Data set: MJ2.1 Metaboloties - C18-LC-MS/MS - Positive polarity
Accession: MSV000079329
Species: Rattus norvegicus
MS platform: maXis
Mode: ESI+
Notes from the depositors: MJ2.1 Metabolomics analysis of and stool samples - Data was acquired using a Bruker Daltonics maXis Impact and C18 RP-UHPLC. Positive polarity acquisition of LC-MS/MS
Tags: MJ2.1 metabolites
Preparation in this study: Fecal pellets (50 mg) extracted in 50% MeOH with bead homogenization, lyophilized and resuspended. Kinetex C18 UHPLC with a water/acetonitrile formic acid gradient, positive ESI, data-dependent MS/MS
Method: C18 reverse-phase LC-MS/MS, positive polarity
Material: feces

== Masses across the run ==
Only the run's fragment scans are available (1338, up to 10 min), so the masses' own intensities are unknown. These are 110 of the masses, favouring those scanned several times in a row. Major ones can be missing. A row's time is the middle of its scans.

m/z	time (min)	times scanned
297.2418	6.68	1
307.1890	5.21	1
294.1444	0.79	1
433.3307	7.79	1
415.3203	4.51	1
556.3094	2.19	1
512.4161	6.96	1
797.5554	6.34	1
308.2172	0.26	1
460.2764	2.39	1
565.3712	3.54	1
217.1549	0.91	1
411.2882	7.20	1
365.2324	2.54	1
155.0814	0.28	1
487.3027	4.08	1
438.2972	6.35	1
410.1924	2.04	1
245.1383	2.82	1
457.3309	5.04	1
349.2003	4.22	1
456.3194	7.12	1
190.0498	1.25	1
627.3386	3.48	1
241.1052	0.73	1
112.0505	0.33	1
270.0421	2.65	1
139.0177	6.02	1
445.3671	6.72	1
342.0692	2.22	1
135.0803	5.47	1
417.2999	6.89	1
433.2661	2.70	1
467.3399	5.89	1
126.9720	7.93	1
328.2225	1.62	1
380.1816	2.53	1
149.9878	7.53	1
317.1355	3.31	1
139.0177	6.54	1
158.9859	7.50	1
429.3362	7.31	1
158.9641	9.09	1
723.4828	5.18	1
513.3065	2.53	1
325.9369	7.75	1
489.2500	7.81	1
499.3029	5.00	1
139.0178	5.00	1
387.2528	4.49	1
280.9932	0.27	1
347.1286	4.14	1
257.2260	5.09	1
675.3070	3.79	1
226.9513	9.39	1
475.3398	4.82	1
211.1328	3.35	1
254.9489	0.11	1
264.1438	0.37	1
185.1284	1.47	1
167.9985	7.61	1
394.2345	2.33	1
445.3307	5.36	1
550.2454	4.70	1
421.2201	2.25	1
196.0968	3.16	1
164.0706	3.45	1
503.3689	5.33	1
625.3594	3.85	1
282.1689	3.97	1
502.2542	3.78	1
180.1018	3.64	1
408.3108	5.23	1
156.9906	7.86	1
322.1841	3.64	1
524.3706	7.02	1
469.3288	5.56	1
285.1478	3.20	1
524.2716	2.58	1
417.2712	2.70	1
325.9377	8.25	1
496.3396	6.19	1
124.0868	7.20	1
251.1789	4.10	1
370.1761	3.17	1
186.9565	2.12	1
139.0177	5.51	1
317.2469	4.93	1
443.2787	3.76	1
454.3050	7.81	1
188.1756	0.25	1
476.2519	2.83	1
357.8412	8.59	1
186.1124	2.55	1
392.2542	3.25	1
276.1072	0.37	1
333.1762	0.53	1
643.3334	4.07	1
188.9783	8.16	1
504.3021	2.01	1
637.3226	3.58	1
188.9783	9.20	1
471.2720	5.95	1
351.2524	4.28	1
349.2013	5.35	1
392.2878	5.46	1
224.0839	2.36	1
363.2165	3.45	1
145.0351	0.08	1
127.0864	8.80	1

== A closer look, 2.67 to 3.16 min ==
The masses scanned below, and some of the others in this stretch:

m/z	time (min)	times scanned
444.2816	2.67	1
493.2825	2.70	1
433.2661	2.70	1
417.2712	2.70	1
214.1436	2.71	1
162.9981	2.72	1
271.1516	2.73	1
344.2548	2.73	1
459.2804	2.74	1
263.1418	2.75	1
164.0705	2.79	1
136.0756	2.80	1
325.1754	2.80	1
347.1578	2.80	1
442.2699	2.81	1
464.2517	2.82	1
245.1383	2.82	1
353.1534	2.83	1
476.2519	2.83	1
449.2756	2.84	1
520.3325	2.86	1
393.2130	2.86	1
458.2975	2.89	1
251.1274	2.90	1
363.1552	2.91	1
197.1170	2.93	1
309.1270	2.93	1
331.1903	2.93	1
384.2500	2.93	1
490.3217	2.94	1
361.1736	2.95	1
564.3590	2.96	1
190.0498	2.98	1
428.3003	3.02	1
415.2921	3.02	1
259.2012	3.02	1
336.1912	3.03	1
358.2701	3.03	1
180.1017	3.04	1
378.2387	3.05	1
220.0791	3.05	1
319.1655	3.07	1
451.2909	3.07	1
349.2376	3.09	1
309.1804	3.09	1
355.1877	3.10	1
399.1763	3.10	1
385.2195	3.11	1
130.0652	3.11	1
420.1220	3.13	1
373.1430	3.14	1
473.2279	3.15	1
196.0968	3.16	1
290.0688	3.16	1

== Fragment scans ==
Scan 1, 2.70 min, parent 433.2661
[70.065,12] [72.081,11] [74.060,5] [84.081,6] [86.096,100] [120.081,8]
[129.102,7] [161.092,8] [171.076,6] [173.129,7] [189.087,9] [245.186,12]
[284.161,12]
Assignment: Tentative composition C19H37N4O7+. (p = 0.69)

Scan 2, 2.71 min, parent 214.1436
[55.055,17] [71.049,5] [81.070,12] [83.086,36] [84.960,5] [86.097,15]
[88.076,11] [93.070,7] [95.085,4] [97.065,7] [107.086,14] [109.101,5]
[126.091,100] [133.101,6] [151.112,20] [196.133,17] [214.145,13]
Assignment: Ion formula C11H20NO3+; adduct and structure open. (p = 0.96)

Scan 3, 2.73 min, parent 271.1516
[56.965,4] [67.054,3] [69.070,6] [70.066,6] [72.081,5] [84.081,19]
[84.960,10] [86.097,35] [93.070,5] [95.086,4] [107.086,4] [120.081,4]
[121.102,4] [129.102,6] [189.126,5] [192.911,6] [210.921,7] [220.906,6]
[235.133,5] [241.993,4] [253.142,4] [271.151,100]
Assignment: Neutral losses: H2O to 253.142. Low-mass fragments fit 129.102 C6H13N2O+, 86.097 C5H12N+, 84.081 C5H10N+, 70.066 C4H8N+, 69.070 C5H9+. Often a marker: 86.097 (leucine or isoleucine immonium), 84.081 (lysine or pipecolate immonium), 70.066 (proline immonium); isomers are possible. Tentative formulas, best first: C8H24N4O4P+, score 0.24. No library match.

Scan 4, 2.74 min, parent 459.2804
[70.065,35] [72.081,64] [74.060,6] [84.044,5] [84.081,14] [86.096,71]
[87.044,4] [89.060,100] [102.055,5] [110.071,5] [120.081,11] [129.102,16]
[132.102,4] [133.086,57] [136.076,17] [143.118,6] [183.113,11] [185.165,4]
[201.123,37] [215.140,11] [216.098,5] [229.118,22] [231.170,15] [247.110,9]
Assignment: Ion formula C21H39N4O7+; adduct and structure open. (p = 0.92)

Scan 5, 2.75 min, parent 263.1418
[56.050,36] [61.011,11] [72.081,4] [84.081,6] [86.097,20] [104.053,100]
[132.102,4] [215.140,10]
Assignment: Likely formula C11H22N2O3S ([M+H]+, ion C11H23N2O3S+). (p = 0.99)

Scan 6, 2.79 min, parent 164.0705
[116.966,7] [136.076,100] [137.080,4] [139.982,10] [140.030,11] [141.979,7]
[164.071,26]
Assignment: Ion formula C9H10NO2+; adduct and structure open. This ion alone may not settle the call. (p = 0.97)

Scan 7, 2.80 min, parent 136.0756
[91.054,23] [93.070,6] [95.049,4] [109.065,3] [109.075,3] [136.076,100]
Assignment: Ion formula C8H10NO+; adduct and structure open. (p = 1.00)

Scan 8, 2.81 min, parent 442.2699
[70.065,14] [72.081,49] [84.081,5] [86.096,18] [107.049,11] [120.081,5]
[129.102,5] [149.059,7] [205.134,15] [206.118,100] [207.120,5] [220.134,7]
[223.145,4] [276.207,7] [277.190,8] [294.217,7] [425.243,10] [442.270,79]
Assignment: Likely formula C25H35N3O4 ([M+H]+, ion C25H36N3O4+). (p = 0.95). Class: Phenols.
Possible structures for C25H35N3O4 [M+H]+ (probability): NCCCCN(CCCNC(=O)CCc1ccc(O)cc1)C(=O)CCc1ccc(O)cc1 (in silico) 0.17 | O=C(CCc1ccc(O)cc1)NCCCCNCCCNC(=O)CCc1ccc(O)cc1 (in silico) 0.03 | something else 0.80

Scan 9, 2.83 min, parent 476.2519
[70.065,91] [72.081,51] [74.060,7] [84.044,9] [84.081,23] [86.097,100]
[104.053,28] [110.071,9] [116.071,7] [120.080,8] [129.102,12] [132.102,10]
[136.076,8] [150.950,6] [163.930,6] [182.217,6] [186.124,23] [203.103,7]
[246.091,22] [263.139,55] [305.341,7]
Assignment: Likely formula C23H33N5O6 ([M+H]+, ion C23H34N5O6+). (p = 0.82).
Possible structures for C23H33N5O6 [M+H]+ (probability): CC(C)C(NC(=O)C(N)CC(N)=O)C(=O)N1CCCC1C(=O)NC(Cc1ccccc1)C(=O)O (in silico) 0.17 | something else 0.83

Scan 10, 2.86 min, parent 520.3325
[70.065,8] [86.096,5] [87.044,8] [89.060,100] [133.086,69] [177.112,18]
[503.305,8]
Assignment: Ion formula C22H50NO12+; adduct and structure open. (p = 0.98) Class: Organooxygen compounds.

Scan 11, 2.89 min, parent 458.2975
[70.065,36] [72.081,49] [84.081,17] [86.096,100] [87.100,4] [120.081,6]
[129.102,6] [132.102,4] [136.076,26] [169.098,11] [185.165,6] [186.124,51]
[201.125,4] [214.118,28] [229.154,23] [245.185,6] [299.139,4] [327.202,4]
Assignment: Likely formula C21H39N5O6 ([M+H]+, ion C21H40N5O6+). (p = 0.83)

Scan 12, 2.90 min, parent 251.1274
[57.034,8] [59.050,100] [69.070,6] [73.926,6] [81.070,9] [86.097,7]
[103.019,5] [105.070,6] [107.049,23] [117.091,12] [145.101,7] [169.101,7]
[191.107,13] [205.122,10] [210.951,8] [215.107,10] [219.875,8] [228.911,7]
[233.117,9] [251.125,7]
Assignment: Likely formula C14H18O4 ([M+H]+, ion C14H19O4+). (p = 0.94).
Possible structures for C14H18O4 [M+H]+ (probability): 3-phenyl-3-propylpentanedioic acid, CCCC(CC(=O)O)(CC(=O)O)c1ccccc1 0.13 | Paralactonic acid A, CC=CC=CC1OC(=O)C(CCC(=O)O)=CC1C 0.04 | something else 0.83

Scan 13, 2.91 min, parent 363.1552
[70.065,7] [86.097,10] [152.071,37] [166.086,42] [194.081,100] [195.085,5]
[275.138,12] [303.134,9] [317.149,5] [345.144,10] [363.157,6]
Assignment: Tentative composition C18H23N2O6+. (p = 0.50)

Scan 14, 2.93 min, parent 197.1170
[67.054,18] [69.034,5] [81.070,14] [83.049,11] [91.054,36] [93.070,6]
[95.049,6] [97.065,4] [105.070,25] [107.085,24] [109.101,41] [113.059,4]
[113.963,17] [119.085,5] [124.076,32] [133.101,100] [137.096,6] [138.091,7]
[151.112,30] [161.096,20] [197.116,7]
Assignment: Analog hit: 3-hydroxy-4-decenoic acid | CCCCCC=CC(O)CC(=O)O | [M+H-H2O]+ | delta +27.9949 | +CO. That gives C11H17O3+. The scaffold is a hypothesis.

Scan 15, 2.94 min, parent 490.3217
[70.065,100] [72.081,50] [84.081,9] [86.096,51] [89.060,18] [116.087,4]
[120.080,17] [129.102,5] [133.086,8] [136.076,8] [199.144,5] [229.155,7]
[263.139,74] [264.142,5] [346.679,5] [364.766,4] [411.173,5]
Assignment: Low-mass fragments fit 120.080 C8H10N+, 89.060 C4H9O2+, 86.096 C5H12N+, 72.081 C4H10N+, 70.065 C4H8N+. Often a marker: 120.080 (phenylalanine immonium), 89.060 (polyethylene glycol unit), 86.096 (leucine or isoleucine immonium); isomers are possible. Formula: undetermined. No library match.

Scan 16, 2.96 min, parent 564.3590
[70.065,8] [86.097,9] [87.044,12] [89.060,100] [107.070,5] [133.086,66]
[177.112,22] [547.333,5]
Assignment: Ion formula C24H54NO13+; adduct and structure open. (p = 1.00) Class: Organooxygen compounds.

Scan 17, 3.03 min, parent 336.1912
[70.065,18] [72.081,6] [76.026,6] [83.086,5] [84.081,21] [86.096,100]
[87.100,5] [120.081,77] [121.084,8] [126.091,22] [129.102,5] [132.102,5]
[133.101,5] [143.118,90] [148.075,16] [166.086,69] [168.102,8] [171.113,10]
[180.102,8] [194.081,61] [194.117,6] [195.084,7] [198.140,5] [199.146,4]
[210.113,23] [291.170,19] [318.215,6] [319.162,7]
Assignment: Neutral losses: CH3NO to 291.170. Tentatively Gly-Leu-Phe, CC(C)CC(NC(=O)CN)C(=O)NC(Cc1ccccc1)C(=O)O or a related isomer (C17H25N3O4, [M+H]+). (p = 0.51).
Possible structures for C17H25N3O4 [M+H]+ (probability): Gly-Leu-Phe, CC(C)CC(NC(=O)CN)C(=O)NC(Cc1ccccc1)C(=O)O 0.28 | Gly-Ile-Phe, CCC(C)C(NC(=O)CN)C(=O)NC(Cc1ccccc1)C(=O)O 0.03 | something else 0.69

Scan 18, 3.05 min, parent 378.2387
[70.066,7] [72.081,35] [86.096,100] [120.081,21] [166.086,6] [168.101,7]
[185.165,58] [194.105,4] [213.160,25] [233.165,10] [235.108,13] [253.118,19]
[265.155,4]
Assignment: Likely formula C20H31N3O4 ([M+H]+, ion C20H32N3O4+). (p = 0.97). Class: Polypeptides.
Possible structures for C20H31N3O4 [M+H]+ (probability): Ile-Val-Phe, CCC(C)C(N)C(=O)NC(C(=O)NC(Cc1ccccc1)C(=O)O)C(C)C 0.44 | Leu-Val-Phe, CC(C)CC(N)C(=O)NC(C(=O)NC(Cc1ccccc1)C(=O)O)C(C)C 0.04 | Val-Ile-Phe, CCC(C)C(NC(=O)C(N)C(C)C)C(=O)NC(Cc1ccccc1)C(=O)O 0.03 | something else 0.49

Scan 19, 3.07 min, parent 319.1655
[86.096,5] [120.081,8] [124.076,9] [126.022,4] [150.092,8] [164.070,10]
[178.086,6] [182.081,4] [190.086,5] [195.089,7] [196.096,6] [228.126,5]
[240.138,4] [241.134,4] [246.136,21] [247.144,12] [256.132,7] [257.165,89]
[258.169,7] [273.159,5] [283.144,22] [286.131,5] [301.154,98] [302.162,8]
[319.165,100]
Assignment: Appears at about the same time as scan 17, and the two masses fit one molecule, C17H25N3O4, as [M+H]+ there and [M+H-NH3]+ here. The ion is then C17H23N2O4+.

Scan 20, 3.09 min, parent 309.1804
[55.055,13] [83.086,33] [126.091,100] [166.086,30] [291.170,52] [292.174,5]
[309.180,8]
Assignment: Tentative composition C16H25N2O4+. This ion alone may not settle the call. (p = 0.57)

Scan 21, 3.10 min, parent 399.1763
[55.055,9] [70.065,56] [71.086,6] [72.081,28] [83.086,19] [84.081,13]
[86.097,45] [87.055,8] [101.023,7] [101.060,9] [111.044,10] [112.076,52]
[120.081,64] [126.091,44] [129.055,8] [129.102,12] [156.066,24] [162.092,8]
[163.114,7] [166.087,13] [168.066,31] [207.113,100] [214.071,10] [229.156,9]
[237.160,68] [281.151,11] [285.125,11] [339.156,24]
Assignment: Neutral losses: C2H4O2 to 339.156. Low-mass fragments fit 168.066 C8H10NO3+, 120.081 C8H10N+, 86.097 C5H12N+, 72.081 C4H10N+, 70.065 C4H8N+. Often a marker: 120.081 (phenylalanine immonium), 86.097 (leucine or isoleucine immonium), 70.065 (proline immonium); isomers are possible. Tentative formulas, best first: C18H27N2O8+, score 0.44. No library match.

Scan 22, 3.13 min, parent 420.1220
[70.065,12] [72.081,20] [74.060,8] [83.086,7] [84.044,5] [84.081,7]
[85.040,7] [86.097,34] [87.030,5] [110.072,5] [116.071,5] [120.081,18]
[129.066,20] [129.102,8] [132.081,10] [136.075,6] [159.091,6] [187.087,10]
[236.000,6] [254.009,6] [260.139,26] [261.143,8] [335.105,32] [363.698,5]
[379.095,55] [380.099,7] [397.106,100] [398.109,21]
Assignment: Low-mass fragments fit 129.066 C5H9N2O2+, 120.081 C8H10N+, 86.097 C5H12N+, 72.081 C4H10N+, 70.065 C4H8N+. Often a marker: 120.081 (phenylalanine immonium), 86.097 (leucine or isoleucine immonium); isomers are possible. Formula: undetermined. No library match.

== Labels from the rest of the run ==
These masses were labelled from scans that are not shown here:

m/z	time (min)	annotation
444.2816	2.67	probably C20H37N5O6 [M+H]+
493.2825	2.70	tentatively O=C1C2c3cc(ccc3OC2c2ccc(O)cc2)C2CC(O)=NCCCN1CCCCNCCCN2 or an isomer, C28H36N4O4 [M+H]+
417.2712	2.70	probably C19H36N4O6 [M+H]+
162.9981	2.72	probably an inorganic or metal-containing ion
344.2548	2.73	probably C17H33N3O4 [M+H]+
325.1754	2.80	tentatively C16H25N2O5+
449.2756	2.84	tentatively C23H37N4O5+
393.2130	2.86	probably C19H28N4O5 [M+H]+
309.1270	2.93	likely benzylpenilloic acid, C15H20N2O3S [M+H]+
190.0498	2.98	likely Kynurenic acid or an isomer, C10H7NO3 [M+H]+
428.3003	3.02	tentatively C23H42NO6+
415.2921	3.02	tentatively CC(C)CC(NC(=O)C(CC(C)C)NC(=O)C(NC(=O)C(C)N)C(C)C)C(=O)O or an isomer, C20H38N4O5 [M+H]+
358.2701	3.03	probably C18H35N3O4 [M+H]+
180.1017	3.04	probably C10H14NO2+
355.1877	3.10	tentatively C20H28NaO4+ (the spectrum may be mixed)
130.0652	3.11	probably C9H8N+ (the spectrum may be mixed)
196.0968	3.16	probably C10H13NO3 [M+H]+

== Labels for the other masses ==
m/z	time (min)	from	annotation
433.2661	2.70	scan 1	tentatively C19H37N4O7+
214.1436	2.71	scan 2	C11H20NO3+
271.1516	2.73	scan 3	unknown
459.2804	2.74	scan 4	C21H39N4O7+
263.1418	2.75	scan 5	probably C11H22N2O3S [M+H]+
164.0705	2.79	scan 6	probably C9H10NO2+
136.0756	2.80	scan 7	C8H10NO+
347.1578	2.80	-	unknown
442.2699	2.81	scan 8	probably C25H35N3O4 [M+H]+
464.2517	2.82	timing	probably [M+Na]+ of the molecule that gives 442.2699 (C25H35N3O4)
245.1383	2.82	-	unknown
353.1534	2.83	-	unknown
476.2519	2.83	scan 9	probably C23H33N5O6 [M+H]+
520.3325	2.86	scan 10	C22H50NO12+
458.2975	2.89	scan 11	probably C21H39N5O6 [M+H]+
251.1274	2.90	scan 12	probably C14H18O4 [M+H]+
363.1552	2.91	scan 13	tentatively C18H23N2O6+
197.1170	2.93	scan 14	C11H17O3+
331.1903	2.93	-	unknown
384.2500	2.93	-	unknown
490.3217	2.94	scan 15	unknown
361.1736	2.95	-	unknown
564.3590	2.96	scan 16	C24H54NO13+
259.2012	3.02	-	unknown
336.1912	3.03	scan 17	tentatively Gly-Leu-Phe or an isomer, C17H25N3O4 [M+H]+
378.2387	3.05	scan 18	probably C20H31N3O4 [M+H]+
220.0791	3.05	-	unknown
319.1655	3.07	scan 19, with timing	probably [M+H-NH3]+ of the molecule that gives 336.1912 (tentatively Gly-Leu-Phe or an isomer)
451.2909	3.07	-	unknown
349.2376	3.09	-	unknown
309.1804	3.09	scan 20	tentatively C16H25N2O4+
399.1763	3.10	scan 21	unknown
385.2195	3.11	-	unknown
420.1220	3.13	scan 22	unknown
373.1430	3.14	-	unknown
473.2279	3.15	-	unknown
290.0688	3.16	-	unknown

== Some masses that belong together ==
- At 2.81 min, 2 masses probably come from one molecule, C25H35N3O4: 442.2699 [M+H]+ and 464.2517 [M+Na]+.
- At 3.03 min, 2 masses probably come from one molecule, tentatively Gly-Leu-Phe or an isomer (C17H25N3O4): 336.1912 [M+H]+ and 319.1655 [M+H-NH3]+.